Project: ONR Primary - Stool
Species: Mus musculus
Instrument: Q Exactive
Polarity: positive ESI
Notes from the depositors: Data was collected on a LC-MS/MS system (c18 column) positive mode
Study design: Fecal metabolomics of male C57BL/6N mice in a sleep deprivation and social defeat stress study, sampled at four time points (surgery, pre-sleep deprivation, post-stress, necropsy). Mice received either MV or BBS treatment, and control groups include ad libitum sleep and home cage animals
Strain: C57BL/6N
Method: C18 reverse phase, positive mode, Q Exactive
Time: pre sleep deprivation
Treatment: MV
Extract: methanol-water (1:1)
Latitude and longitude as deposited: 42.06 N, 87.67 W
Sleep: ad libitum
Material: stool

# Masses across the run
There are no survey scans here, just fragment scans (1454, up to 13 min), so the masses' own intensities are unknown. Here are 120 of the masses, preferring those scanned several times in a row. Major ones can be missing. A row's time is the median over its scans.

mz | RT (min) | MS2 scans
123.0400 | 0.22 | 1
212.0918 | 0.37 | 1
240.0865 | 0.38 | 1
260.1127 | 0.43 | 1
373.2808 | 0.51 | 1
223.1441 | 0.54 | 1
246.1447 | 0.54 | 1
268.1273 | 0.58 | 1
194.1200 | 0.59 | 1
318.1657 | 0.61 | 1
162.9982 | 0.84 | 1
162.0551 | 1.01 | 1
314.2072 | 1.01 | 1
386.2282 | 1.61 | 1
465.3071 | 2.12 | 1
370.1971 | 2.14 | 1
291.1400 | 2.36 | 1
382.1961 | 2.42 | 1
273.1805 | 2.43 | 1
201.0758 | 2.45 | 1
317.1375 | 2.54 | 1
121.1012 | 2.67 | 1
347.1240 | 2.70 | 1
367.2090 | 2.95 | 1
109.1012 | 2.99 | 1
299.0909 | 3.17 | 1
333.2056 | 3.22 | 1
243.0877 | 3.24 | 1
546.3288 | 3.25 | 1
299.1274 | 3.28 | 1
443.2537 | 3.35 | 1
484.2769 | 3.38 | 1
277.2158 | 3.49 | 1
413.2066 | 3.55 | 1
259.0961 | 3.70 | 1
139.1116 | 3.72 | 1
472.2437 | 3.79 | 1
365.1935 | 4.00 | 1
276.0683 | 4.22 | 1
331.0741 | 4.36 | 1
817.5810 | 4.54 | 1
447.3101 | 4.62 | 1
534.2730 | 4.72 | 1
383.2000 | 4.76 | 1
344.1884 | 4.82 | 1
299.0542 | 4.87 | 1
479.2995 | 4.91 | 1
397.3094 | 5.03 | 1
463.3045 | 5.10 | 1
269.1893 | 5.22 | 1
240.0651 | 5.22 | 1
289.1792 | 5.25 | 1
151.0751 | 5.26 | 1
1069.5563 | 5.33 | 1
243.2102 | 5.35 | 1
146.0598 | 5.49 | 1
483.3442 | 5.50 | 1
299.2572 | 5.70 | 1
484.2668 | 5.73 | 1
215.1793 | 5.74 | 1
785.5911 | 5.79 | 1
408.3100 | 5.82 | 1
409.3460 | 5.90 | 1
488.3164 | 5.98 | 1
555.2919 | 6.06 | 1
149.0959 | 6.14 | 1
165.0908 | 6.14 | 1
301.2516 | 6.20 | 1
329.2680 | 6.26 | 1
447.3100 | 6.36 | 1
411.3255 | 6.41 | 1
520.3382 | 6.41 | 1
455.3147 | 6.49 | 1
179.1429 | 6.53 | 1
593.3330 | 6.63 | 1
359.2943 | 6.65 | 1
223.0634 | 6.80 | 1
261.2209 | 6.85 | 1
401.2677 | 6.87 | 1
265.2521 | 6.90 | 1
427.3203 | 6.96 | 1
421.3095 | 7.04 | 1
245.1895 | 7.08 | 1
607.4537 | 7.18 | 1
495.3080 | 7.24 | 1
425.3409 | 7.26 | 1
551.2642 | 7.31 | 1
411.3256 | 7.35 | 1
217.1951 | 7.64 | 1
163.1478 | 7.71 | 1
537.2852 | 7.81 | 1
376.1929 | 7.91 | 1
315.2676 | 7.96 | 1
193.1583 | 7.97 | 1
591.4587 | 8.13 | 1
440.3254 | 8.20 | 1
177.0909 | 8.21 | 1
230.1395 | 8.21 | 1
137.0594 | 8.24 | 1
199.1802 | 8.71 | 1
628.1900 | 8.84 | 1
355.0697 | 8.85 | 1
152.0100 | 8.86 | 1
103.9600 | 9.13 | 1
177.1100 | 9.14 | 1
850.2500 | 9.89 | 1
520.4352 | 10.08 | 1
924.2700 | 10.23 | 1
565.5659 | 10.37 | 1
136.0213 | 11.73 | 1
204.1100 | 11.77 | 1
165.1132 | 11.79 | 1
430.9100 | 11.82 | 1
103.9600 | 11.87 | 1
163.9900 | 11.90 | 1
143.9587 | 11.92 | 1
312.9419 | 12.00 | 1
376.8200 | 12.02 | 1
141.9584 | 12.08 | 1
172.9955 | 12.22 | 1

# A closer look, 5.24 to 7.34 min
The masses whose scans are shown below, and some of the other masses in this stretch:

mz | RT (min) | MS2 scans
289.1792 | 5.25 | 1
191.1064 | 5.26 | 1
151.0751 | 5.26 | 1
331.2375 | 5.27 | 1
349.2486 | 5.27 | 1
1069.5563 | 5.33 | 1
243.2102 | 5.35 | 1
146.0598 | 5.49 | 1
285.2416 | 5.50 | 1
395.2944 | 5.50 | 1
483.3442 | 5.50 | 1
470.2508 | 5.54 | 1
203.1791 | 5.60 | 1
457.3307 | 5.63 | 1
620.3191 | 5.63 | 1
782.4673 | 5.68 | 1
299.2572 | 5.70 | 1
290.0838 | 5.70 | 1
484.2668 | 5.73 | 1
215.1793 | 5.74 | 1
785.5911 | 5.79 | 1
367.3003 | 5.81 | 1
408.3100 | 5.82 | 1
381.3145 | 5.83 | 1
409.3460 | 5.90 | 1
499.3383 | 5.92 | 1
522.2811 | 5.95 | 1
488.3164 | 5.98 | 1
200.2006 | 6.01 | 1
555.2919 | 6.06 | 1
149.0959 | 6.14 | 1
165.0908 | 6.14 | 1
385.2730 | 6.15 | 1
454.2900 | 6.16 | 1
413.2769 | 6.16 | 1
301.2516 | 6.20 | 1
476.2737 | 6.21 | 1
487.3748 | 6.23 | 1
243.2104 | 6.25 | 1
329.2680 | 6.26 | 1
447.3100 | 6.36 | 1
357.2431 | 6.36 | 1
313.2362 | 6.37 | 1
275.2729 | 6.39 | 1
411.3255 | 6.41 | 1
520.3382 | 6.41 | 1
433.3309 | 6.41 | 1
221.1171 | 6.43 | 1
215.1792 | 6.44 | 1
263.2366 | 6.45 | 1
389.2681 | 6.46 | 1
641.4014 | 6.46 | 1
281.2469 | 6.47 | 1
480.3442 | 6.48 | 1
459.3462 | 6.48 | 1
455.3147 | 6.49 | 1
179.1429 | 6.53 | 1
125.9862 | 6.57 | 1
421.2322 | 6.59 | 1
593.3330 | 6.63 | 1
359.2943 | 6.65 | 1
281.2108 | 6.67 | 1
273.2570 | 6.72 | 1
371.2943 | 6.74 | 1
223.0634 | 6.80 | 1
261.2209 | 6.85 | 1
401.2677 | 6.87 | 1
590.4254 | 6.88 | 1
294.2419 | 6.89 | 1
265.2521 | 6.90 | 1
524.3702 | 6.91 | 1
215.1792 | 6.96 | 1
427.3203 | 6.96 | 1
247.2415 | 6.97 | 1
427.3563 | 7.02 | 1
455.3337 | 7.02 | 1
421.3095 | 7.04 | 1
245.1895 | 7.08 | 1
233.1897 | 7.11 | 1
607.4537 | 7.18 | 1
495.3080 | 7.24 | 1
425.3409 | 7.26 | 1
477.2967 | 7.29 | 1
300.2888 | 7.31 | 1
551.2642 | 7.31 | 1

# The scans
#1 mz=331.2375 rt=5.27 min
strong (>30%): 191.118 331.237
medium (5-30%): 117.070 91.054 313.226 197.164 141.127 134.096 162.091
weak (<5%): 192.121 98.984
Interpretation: Ion formula C20H31N2O2+; adduct and structure open.
Peak formulas, by exact mass: 331.237 C20H31N2O2+ (precursor) | 197.164 C11H21N2O+ loss of C9H10O | 191.118 C11H15N2O+ loss of C9H16O | 162.091 C10H12NO+ loss of C10H19NO | 141.127 C9H17O+ loss of C11H14N2O | 134.096 C9H12N+ loss of C11H19NO2 | 117.070 C9H9+ | 91.054 C7H7+

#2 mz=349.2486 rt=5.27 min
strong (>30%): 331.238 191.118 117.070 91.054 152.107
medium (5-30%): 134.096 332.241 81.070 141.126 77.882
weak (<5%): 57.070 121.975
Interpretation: Ion C20H33N2O3+, likely [M+H]+ of C20H32N2O3; structure open.
Peak formulas, by exact mass: 331.238 C20H31N2O2+ loss of H2O | 191.118 C11H15N2O+ loss of C9H18O2 | 152.107 C9H14NO+ loss of C11H19NO2 | 141.126 C9H17O+ | 134.096 C9H12N+ | 117.070 C9H9+ | 91.054 C7H7+ | 81.070 C6H9+ | 57.070 C4H9+
Possible structures for C20H32N2O3 [M+H]+ (probability): CCCCCCCCC(=O)NCC(=O)NC(CO)Cc1ccccc1 (in silico): 15% | not listed: 85%

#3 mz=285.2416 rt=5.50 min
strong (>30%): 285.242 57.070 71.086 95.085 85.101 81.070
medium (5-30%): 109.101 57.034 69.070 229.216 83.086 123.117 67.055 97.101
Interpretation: Ion formula C17H33O3+; adduct and structure open.
Peak formulas, by exact mass: 285.242 C17H33O3+ (precursor) | 229.216 C14H29O2+ loss of C3H4O | 123.117 C9H15+ loss of C8H18O3 | 109.101 C8H13+ loss of C9H20O3 | 97.101 C7H13+ loss of C10H20O3 | 95.085 C7H11+ loss of C10H22O3 | 85.101 C6H13+ | 83.086 C6H11+ | 81.070 C6H9+ | 71.086 C5H11+ | 69.070 C5H9+ | 67.055 C5H7+ | 57.070 C4H9+ | 57.034 C3H5O+

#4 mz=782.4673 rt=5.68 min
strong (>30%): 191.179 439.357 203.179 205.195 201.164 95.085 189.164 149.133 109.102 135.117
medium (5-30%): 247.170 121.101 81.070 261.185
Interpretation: Ion C41H68NO13+, likely [M+NH4]+ of C41H64O13; structure open. Likely class: Prenol lipids.
Peak formulas, by exact mass: 439.357 C30H47O2+ | 261.185 C17H25O2+ | 247.170 C16H23O2+ | 205.195 C15H25+ | 203.179 C15H23+ | 201.164 C15H21+ | 191.179 C14H23+ | 189.164 C14H21+ | 149.133 C11H17+ | 135.117 C10H15+ | 121.101 C9H13+ | 109.102 C8H13+ | 95.085 C7H11+ | 81.070 C6H9+
Possible structures for C41H64O13 [M+NH4]+ (probability): Narcissiflorine, CC1(C)CCC2(C(=O)O)CCC3(C)C(=CCC4C5(C)CCC(OC6OC(C(=O)O)C(OC7OC(CO)C(O)C7O)C(O)C6O)C(C)(C)C5CCC43C)C2C1: 16% | Momordin Ic, CC1(C)CCC2(C(=O)O)CCC3(C)C(=CCC4C5(C)CCC(OC6OC(C(=O)O)C(O)C(OC7OCC(O)C(O)C7O)C6O)C(C)(C)C5CCC43C)C2C1: 11% | not listed: 73%

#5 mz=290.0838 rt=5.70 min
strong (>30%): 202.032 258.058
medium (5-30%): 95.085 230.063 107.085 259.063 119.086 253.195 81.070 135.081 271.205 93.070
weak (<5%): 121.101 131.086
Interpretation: Ion C15H16NO3S+, likely [M+H]+ of C15H15NO3S; structure open.
Peak formulas, by exact mass: 258.058 C14H12NO2S+ loss of CH4O | 230.063 C13H12NOS+ loss of C2H4O2 | 202.032 C11H8NOS+ loss of C4H8O2 | 135.081 C9H11O+ loss of C6H5NO2S | 131.086 C10H11+ loss of C5H5NO3S | 121.101 C9H13+ loss of C6H3NO3S | 119.086 C9H11+ loss of C6H5NO3S | 107.085 C8H11+ loss of C7H5NO3S | 95.085 C7H11+ loss of C8H5NO3S | 93.070 C7H9+ loss of C8H7NO3S | 81.070 C6H9+

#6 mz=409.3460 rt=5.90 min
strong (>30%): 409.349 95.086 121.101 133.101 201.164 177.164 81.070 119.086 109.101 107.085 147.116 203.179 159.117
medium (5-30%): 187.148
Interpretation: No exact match. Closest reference: 3-Hydroxy-11-ursen-28,13-olide, CC1CCC23CCC4(C)C5(C)CCC6C(C)(C)C(O)CCC6(C)C5C=CC4(OC2=O)C3C1C ([M+H-H2O]+ 437.3414), shifted by -27.9949 (-CO). That gives C29H45O+. The scaffold is a hypothesis.
Peak formulas, by exact mass: 409.349 C29H45O+ (precursor) | 203.179 C15H23+ | 201.164 C15H21+ | 187.148 C14H19+ | 177.164 C13H21+ | 159.117 C12H15+ | 147.116 C11H15+ | 133.101 C10H13+ | 121.101 C9H13+ | 119.086 C9H11+ | 109.101 C8H13+ | 107.085 C8H11+ | 95.086 C7H11+ | 81.070 C6H9+

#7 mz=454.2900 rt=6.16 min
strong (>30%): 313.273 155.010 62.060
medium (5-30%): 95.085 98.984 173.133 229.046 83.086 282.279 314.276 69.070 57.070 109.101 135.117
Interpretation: Level 3: LPE 16:0 | C21H44NO7P | [M+H]+.
Peak formulas, by exact mass: 313.273 C19H37O3+ loss of C2H8NO4P | 282.279 C18H36NO+ loss of C3H9O6P | 229.046 C6H14O7P+ | 173.133 C13H17+ | 155.010 C3H8O5P+ | 135.117 C10H15+ | 109.101 C8H13+ | 98.984 H4O4P+ | 95.085 C7H11+ | 83.086 C6H11+ | 69.070 C5H9+ | 62.060 C2H8NO+ | 57.070 C4H9+

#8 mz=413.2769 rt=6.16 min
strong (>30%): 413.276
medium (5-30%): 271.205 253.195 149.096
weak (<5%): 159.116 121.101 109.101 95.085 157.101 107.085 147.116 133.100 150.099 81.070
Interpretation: Ion C23H38N2NaO3+, likely [M+Na]+ of C23H38N2O3; structure open. This ion alone may not settle the call.
Peak formulas, by exact mass: 413.276 C23H38N2NaO3+ (precursor) | 271.205 C19H27O+ loss of C4H11N2NaO2 | 253.195 C19H25+ | 159.116 C12H15+ | 157.101 C12H13+ | 149.096 C10H13O+ | 147.116 C11H15+ | 133.100 C10H13+ | 121.101 C9H13+ | 109.101 C8H13+ | 107.085 C8H11+ | 95.085 C7H11+ | 81.070 C6H9+

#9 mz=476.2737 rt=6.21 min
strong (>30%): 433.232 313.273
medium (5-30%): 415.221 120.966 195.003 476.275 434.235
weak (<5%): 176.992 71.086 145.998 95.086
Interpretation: Elutes with scan 7, and together they fit one molecule, C21H44NO7P, as [M+H]+ there and [M+Na]+ here. C21H44NO7P, seen as [M+Na]+: LPE 16:0.
Peak formulas, by exact mass: 476.275 C21H44NNaO7P+ (precursor) | 433.232 C19H39NaO7P+ loss of C2H5N | 415.221 C19H37NaO6P+ loss of C2H7NO | 313.273 C19H37O3+ loss of C2H7NNaO4P | 195.003 C3H9NaO6P+ | 176.992 C3H7NaO5P+ | 145.998 C2H6NNaO3P+ | 95.086 C7H11+

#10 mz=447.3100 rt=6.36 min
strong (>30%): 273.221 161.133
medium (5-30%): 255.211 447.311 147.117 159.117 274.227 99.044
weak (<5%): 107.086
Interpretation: Ion formula C27H43O5+; adduct and structure open.
Peak formulas, by exact mass: 447.311 C27H43O5+ (precursor) | 273.221 C19H29O+ loss of C8H14O4 | 255.211 C19H27+ loss of C8H16O5 | 161.133 C12H17+ | 159.117 C12H15+ | 147.117 C11H15+ | 99.044 C5H7O2+

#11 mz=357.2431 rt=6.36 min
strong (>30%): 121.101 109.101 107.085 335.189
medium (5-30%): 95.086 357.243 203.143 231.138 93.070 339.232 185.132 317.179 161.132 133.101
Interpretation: Ion formula C23H33O3+; adduct and structure open.
Peak formulas, by exact mass: 357.243 C23H33O3+ (precursor) | 339.232 C23H31O2+ loss of H2O | 231.138 C15H19O2+ loss of C8H14O | 203.143 C14H19O+ loss of C9H14O2 | 185.132 C14H17+ loss of C9H16O3 | 161.132 C12H17+ loss of C11H16O3 | 133.101 C10H13+ | 121.101 C9H13+ | 109.101 C8H13+ | 107.085 C8H11+ | 95.086 C7H11+ | 93.070 C7H9+

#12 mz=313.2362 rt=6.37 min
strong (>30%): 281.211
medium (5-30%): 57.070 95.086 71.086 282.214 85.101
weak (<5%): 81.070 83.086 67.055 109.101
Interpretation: Neutral losses: CH4O to 281.211. Candidate ion formulas, none certain: C18H33O4+ 0.66. The first would be C18H32O4 as [M+H]+. If C18H33O4+: peaks explained: 281.211 C17H29O3+, 95.086 C7H11+, 85.101 C6H13+, 83.086 C6H11+, 81.070 C6H9+, 71.086 C5H11+, 57.070 C4H9+.

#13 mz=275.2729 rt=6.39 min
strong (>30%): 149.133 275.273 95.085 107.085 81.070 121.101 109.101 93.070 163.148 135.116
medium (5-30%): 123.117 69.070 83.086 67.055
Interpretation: Ion formula C20H35+; adduct and structure open.
Peak formulas, by exact mass: 275.273 C20H35+ (precursor) | 163.148 C12H19+ loss of C8H16 | 149.133 C11H17+ loss of C9H18 | 135.116 C10H15+ loss of C10H20 | 123.117 C9H15+ loss of C11H20 | 121.101 C9H13+ loss of C11H22 | 109.101 C8H13+ loss of C12H22 | 107.085 C8H11+ loss of C12H24 | 95.085 C7H11+ loss of C13H24 | 93.070 C7H9+ loss of C13H26 | 83.086 C6H11+ loss of C14H24 | 81.070 C6H9+ loss of C14H26 | 69.070 C5H9+ | 67.055 C5H7+

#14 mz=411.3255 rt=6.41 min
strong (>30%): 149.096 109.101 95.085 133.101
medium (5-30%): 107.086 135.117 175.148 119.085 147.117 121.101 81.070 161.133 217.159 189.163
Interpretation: Ion formula C28H43O2+; adduct and structure open.
Peak formulas, by exact mass: 217.159 C15H21O+ loss of C13H22O | 189.163 C14H21+ | 175.148 C13H19+ | 161.133 C12H17+ | 149.096 C10H13O+ | 147.117 C11H15+ | 135.117 C10H15+ | 133.101 C10H13+ | 121.101 C9H13+ | 119.085 C9H11+ | 109.101 C8H13+ | 107.086 C8H11+ | 95.085 C7H11+ | 81.070 C6H9+

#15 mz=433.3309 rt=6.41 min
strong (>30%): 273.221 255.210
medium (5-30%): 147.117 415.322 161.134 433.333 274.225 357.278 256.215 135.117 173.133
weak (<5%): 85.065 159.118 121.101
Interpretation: Ion formula C27H45O4+; adduct and structure open.
Peak formulas, by exact mass: 433.333 C27H45O4+ (precursor) | 415.322 C27H43O3+ loss of H2O | 357.278 C24H37O2+ loss of C3H8O2 | 273.221 C19H29O+ loss of C8H16O3 | 255.210 C19H27+ loss of C8H18O4 | 173.133 C13H17+ | 147.117 C11H15+ | 135.117 C10H15+ | 121.101 C9H13+ | 85.065 C5H9O+

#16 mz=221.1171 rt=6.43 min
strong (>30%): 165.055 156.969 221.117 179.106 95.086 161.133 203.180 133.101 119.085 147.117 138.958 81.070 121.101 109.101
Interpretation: Ion formula C13H17O3+; adduct and structure open.
Peak formulas, by exact mass: 221.117 C13H17O3+ (precursor) | 179.106 C11H15O2+ loss of C2H2O | 165.055 C9H9O3+ loss of C4H8 | 147.117 C11H15+ loss of C2H2O3 | 133.101 C10H13+ loss of C3H4O3 | 121.101 C9H13+ loss of C4H4O3 | 119.085 C9H11+ loss of C4H6O3 | 109.101 C8H13+ loss of C5H4O3 | 95.086 C7H11+ loss of C6H6O3 | 81.070 C6H9+ loss of C7H8O3

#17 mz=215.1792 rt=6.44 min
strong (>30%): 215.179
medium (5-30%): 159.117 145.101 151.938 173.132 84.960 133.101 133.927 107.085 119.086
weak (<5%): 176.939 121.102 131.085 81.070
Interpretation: Ion formula C16H23+; adduct and structure open.
Peak formulas, by exact mass: 215.179 C16H23+ (precursor) | 173.132 C13H17+ loss of C3H6 | 159.117 C12H15+ loss of C4H8 | 145.101 C11H13+ loss of C5H10 | 133.101 C10H13+ loss of C6H10 | 131.085 C10H11+ loss of C6H12 | 121.102 C9H13+ loss of C7H10 | 119.086 C9H11+ loss of C7H12 | 107.085 C8H11+ loss of C8H12 | 81.070 C6H9+ loss of C10H14

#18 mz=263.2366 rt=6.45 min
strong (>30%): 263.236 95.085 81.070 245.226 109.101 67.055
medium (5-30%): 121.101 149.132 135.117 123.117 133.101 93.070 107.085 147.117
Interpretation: Ion formula C18H31O+; adduct and structure open.
Peak formulas, by exact mass: 263.236 C18H31O+ (precursor) | 245.226 C18H29+ loss of H2O | 149.132 C11H17+ loss of C7H14O | 147.117 C11H15+ loss of C7H16O | 135.117 C10H15+ loss of C8H16O | 133.101 C10H13+ loss of C8H18O | 123.117 C9H15+ loss of C9H16O | 121.101 C9H13+ loss of C9H18O | 109.101 C8H13+ loss of C10H18O | 107.085 C8H11+ loss of C10H20O | 95.085 C7H11+ loss of C11H20O | 93.070 C7H9+ loss of C11H22O | 81.070 C6H9+ loss of C12H22O | 67.055 C5H7+ loss of C13H24O

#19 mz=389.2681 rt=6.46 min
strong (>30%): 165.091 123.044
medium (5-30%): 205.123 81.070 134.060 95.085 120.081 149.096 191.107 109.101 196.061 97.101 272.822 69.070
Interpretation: Ion formula C24H37O4+; adduct and structure open.
Peak formulas, by exact mass: 205.123 C13H17O2+ loss of C11H20O2 | 191.107 C12H15O2+ loss of C12H22O2 | 165.091 C10H13O2+ | 149.096 C10H13O+ | 123.044 C7H7O2+ | 109.101 C8H13+ | 97.101 C7H13+ | 95.085 C7H11+ | 81.070 C6H9+ | 69.070 C5H9+

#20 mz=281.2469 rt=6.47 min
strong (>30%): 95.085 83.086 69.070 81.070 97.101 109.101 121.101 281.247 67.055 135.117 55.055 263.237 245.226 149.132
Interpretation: Ion formula C18H33O2+; adduct and structure open.
Peak formulas, by exact mass: 281.247 C18H33O2+ (precursor) | 263.237 C18H31O+ loss of H2O | 245.226 C18H29+ loss of 2 H2O | 149.132 C11H17+ loss of C7H16O2 | 135.117 C10H15+ loss of C8H18O2 | 121.101 C9H13+ loss of C9H20O2 | 109.101 C8H13+ loss of C10H20O2 | 97.101 C7H13+ loss of C11H20O2 | 95.085 C7H11+ loss of C11H22O2 | 83.086 C6H11+ loss of C12H22O2 | 81.070 C6H9+ | 69.070 C5H9+ | 67.055 C5H7+ | 55.055 C4H7+

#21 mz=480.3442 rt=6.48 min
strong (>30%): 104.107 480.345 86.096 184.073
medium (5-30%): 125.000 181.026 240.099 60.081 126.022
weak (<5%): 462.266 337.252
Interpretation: Ion C24H51NO6P+, likely [M+H]+ of C24H50NO6P; structure open. Likely class: Glycerophospholipids.
Peak formulas, by exact mass: 480.345 C24H51NO6P+ (precursor) | 240.099 C8H19NO5P+ | 184.073 C5H15NO4P+ | 181.026 C5H10O5P+ | 125.000 C2H6O4P+ | 104.107 C5H14NO+ | 86.096 C5H12N+ | 60.081 C3H10N+

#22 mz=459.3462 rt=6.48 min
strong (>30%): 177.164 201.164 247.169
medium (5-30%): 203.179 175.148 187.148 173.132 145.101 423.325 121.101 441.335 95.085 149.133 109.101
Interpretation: Ion C29H47O4+, likely [M+H]+ of C29H46O4; structure open.
Peak formulas, by exact mass: 441.335 C29H45O3+ loss of H2O | 423.325 C29H43O2+ loss of 2 H2O | 247.169 C16H23O2+ | 203.179 C15H23+ | 201.164 C15H21+ | 187.148 C14H19+ | 177.164 C13H21+ | 175.148 C13H19+ | 173.132 C13H17+ | 149.133 C11H17+ | 145.101 C11H13+ | 121.101 C9H13+ | 109.101 C8H13+ | 95.085 C7H11+

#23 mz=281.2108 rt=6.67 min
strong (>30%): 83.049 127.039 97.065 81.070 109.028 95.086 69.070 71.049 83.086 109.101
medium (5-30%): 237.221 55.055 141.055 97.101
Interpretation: Ion formula C17H29O3+; adduct and structure open.
Peak formulas, by exact mass: 237.221 C16H29O+ loss of CO2 | 141.055 C7H9O3+ loss of C10H20 | 127.039 C6H7O3+ loss of C11H22 | 109.101 C8H13+ loss of C9H16O3 | 109.028 C6H5O2+ loss of C11H24O | 97.101 C7H13+ loss of C10H16O3 | 97.065 C6H9O+ loss of C11H20O2 | 95.086 C7H11+ loss of C10H18O3 | 83.086 C6H11+ loss of C11H18O3 | 83.049 C5H7O+ loss of C12H22O2 | 81.070 C6H9+ | 71.049 C4H7O+ | 69.070 C5H9+ | 55.055 C4H7+

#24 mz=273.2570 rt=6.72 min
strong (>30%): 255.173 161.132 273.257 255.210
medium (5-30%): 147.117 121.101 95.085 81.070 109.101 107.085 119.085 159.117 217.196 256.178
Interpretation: Ion formula C20H33+; adduct and structure open.
Peak formulas, by exact mass: 273.257 C20H33+ (precursor) | 161.132 C12H17+ loss of C8H16 | 159.117 C12H15+ loss of C8H18 | 147.117 C11H15+ loss of C9H18 | 121.101 C9H13+ loss of C11H20 | 119.085 C9H11+ loss of C11H22 | 109.101 C8H13+ loss of C12H20 | 107.085 C8H11+ loss of C12H22 | 95.085 C7H11+ loss of C13H22 | 81.070 C6H9+ loss of C14H24

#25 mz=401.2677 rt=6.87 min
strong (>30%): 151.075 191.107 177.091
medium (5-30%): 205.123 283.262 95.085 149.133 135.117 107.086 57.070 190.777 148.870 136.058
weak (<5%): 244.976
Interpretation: Ion C25H37O4+, likely [M+H]+ of C25H36O4; structure open. Likely class: Prenol lipids.
Peak formulas, by exact mass: 205.123 C13H17O2+ loss of C12H20O2 | 191.107 C12H15O2+ | 177.091 C11H13O2+ | 151.075 C9H11O2+ | 149.133 C11H17+ | 135.117 C10H15+ | 107.086 C8H11+ | 95.085 C7H11+ | 57.070 C4H9+
Possible structures for C25H36O4 [M+H]+ (probability): 11'-carboxy-gamma-tocotrienol, CC(=CCCC1(C)CCc2cc(O)c(C)c(C)c2O1)CCC=C(C)CCC(=O)O: 51% | CCCOC(=O)C(C)=CCCC(C)=CCCC1(C)CCc2cc(O)cc(C)c2O1: 8% | not listed: 41%

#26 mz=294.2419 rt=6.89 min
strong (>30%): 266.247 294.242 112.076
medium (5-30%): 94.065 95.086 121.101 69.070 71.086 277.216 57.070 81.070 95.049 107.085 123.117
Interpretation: Best ion formula, uncertain: C18H32NO2+.
Peak formulas, by exact mass: 294.242 C18H32NO2+ (precursor) | 277.216 C18H29O2+ loss of NH3 | 266.247 C17H32NO+ loss of CO | 123.117 C9H15+ loss of C9H17NO2 | 121.101 C9H13+ loss of C9H19NO2 | 112.076 C6H10NO+ loss of C12H22O | 107.085 C8H11+ loss of C10H21NO2 | 95.086 C7H11+ loss of C11H21NO2 | 95.049 C6H7O+ loss of C12H25NO | 94.065 C6H8N+ | 81.070 C6H9+ | 71.086 C5H11+ | 69.070 C5H9+ | 57.070 C4H9+

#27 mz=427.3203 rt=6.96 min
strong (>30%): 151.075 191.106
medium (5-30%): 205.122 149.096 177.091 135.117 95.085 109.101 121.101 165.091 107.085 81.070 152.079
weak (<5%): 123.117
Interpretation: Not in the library, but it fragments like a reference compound (CC(C)=CCCC(C)=CCCC(C)=CCC=C(C)CCc1cc(O)cc(O)c1O) offset by +28.0313 = +C2H4. Likely C28H42O3, observed as [M+H]+. Treat the relationship as a lead only.
Peak formulas, by exact mass: 205.122 C13H17O2+ | 191.106 C12H15O2+ | 177.091 C11H13O2+ | 165.091 C10H13O2+ | 151.075 C9H11O2+ | 135.117 C10H15+ | 123.117 C9H15+ | 121.101 C9H13+ | 109.101 C8H13+ | 107.085 C8H11+ | 95.085 C7H11+ | 81.070 C6H9+

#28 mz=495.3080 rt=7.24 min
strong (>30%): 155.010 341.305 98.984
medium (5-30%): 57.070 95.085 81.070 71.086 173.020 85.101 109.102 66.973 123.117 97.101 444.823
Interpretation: Ion formula C24H48O8P+; adduct and structure open.
Peak formulas, by exact mass: 341.305 C21H41O3+ loss of C3H7O5P | 155.010 C3H8O5P+ | 123.117 C9H15+ | 109.102 C8H13+ | 98.984 H4O4P+ | 97.101 C7H13+ | 95.085 C7H11+ | 85.101 C6H13+ | 81.070 C6H9+ | 71.086 C5H11+ | 57.070 C4H9+

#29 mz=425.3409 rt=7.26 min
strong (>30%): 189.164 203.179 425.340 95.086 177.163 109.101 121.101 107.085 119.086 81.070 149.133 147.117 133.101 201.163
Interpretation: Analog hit: 3-Hydroxy-11-ursen-28,13-olide | CC1CCC23CCC4(C)C5(C)CCC6C(C)(C)C(O)CCC6(C)C5C=CC4(OC2=O)C3C1C | [M+H-H2O]+ | delta -12.0000 | -C. That gives C29H45O2+. The formula is firmer than the structure.
Peak formulas, by exact mass: 425.340 C29H45O2+ (precursor) | 203.179 C15H23+ | 201.163 C15H21+ | 189.164 C14H21+ | 177.163 C13H21+ | 149.133 C11H17+ | 147.117 C11H15+ | 133.101 C10H13+ | 121.101 C9H13+ | 119.086 C9H11+ | 109.101 C8H13+ | 107.085 C8H11+ | 95.086 C7H11+ | 81.070 C6H9+

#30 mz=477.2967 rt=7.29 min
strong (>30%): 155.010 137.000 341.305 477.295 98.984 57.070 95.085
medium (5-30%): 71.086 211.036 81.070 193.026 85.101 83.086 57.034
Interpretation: Ion formula C29H42NaO4+; adduct and structure open. This ion alone may not settle the call.
Peak formulas, by exact mass: 477.295 C29H42NaO4+ (precursor) | 211.036 C11H8NaO3+ | 193.026 C11H6NaO2+ | 95.085 C7H11+ | 85.101 C6H13+ | 83.086 C6H11+ | 81.070 C6H9+ | 71.086 C5H11+ | 57.070 C4H9+ | 57.034 C3H5O+

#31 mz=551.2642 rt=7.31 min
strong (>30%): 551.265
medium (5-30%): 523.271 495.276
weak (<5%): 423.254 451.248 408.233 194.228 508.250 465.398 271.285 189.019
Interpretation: Candidate ion formulas, none certain: C33H35N4O4+ 0.13.

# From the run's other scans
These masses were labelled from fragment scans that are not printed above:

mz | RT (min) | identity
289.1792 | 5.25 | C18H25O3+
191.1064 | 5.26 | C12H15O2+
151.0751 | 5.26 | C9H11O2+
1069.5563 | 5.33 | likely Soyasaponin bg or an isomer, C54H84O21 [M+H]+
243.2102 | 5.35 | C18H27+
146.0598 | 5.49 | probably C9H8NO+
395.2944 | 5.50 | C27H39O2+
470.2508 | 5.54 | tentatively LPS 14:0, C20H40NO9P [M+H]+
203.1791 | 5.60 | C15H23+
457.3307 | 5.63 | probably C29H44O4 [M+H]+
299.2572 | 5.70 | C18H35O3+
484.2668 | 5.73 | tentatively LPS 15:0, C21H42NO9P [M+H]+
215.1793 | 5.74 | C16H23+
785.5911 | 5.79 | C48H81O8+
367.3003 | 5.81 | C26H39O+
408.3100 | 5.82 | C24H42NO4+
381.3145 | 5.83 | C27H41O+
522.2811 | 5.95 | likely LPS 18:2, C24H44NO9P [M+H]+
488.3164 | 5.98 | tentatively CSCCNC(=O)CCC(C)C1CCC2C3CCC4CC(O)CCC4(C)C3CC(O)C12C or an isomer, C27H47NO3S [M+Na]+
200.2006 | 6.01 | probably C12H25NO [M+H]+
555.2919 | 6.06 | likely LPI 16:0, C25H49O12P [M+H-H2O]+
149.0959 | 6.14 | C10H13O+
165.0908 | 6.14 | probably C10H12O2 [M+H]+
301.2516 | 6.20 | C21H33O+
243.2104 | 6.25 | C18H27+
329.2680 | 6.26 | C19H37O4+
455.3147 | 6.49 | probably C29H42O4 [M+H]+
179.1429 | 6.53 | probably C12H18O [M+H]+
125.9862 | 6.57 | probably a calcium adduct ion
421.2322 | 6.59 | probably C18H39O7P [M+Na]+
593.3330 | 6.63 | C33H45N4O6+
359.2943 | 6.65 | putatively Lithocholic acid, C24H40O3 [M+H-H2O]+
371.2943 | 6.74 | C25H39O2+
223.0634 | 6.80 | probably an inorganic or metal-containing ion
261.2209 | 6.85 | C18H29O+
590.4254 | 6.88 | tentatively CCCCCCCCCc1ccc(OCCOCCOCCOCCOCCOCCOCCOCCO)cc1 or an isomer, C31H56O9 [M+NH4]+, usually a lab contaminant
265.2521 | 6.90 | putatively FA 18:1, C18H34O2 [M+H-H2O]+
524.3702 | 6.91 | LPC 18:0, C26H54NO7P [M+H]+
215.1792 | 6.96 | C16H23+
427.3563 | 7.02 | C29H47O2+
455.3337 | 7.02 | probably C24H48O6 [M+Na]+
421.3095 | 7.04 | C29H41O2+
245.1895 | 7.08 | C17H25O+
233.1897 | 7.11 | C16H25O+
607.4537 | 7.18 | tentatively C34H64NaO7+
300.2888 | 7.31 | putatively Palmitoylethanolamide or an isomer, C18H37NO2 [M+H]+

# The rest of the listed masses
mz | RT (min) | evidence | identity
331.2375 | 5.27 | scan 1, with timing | probably [M+H-H2O]+ of the molecule that gives 349.2486 (C20H32N2O3)
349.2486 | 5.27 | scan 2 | probably C20H32N2O3 [M+H]+
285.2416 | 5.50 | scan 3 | C17H33O3+
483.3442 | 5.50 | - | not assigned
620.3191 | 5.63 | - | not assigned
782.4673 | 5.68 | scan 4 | probably C41H64O13 [M+NH4]+
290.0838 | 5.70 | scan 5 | probably C15H15NO3S [M+H]+
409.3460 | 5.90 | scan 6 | C29H45O+
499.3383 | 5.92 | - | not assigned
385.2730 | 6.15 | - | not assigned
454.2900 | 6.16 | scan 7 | LPE 16:0, C21H44NO7P [M+H]+
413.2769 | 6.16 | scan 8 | probably C23H38N2O3 [M+Na]+
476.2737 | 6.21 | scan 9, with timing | probably [M+Na]+ of the molecule that gives 454.2900 (LPE 16:0)
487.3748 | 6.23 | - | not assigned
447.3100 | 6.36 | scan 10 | C27H43O5+
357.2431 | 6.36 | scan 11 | C23H33O3+
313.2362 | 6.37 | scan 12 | not assigned
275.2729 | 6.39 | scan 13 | C20H35+
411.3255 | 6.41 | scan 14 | C28H43O2+
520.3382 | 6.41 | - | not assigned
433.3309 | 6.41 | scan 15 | C27H45O4+
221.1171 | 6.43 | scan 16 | C13H17O3+
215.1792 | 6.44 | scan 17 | C16H23+
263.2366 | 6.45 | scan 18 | C18H31O+
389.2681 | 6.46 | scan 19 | C24H37O4+
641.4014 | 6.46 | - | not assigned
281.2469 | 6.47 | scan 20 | C18H33O2+
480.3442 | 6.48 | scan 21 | probably C24H50NO6P [M+H]+
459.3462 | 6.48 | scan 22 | probably C29H46O4 [M+H]+
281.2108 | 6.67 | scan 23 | C17H29O3+
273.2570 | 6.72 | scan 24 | C20H33+
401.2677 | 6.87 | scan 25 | probably C25H36O4 [M+H]+
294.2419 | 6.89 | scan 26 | tentatively C18H32NO2+
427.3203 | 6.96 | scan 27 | probably C28H42O3 [M+H]+
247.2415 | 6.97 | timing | probably [M+H-2H2O]+ of the molecule that gives 265.2521 (putatively FA 18:1)
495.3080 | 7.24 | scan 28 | C24H48O8P+
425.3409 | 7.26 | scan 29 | C29H45O2+
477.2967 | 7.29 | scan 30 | probably C29H42NaO4+
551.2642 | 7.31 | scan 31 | not assigned

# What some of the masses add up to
- At 5.27 min, 2 masses probably come from one molecule, C20H32N2O3: 349.2486 [M+H]+ and 331.2375 [M+H-H2O]+.
- At 6.16 min, 2 masses probably come from one molecule, LPE 16:0 (C21H44NO7P): 454.2900 [M+H]+ and 476.2737 [M+Na]+.
- At 6.90 min, 2 masses probably come from one molecule, putatively FA 18:1 (C18H34O2): 265.2521 [M+H-H2O]+ and 247.2415 [M+H-2H2O]+.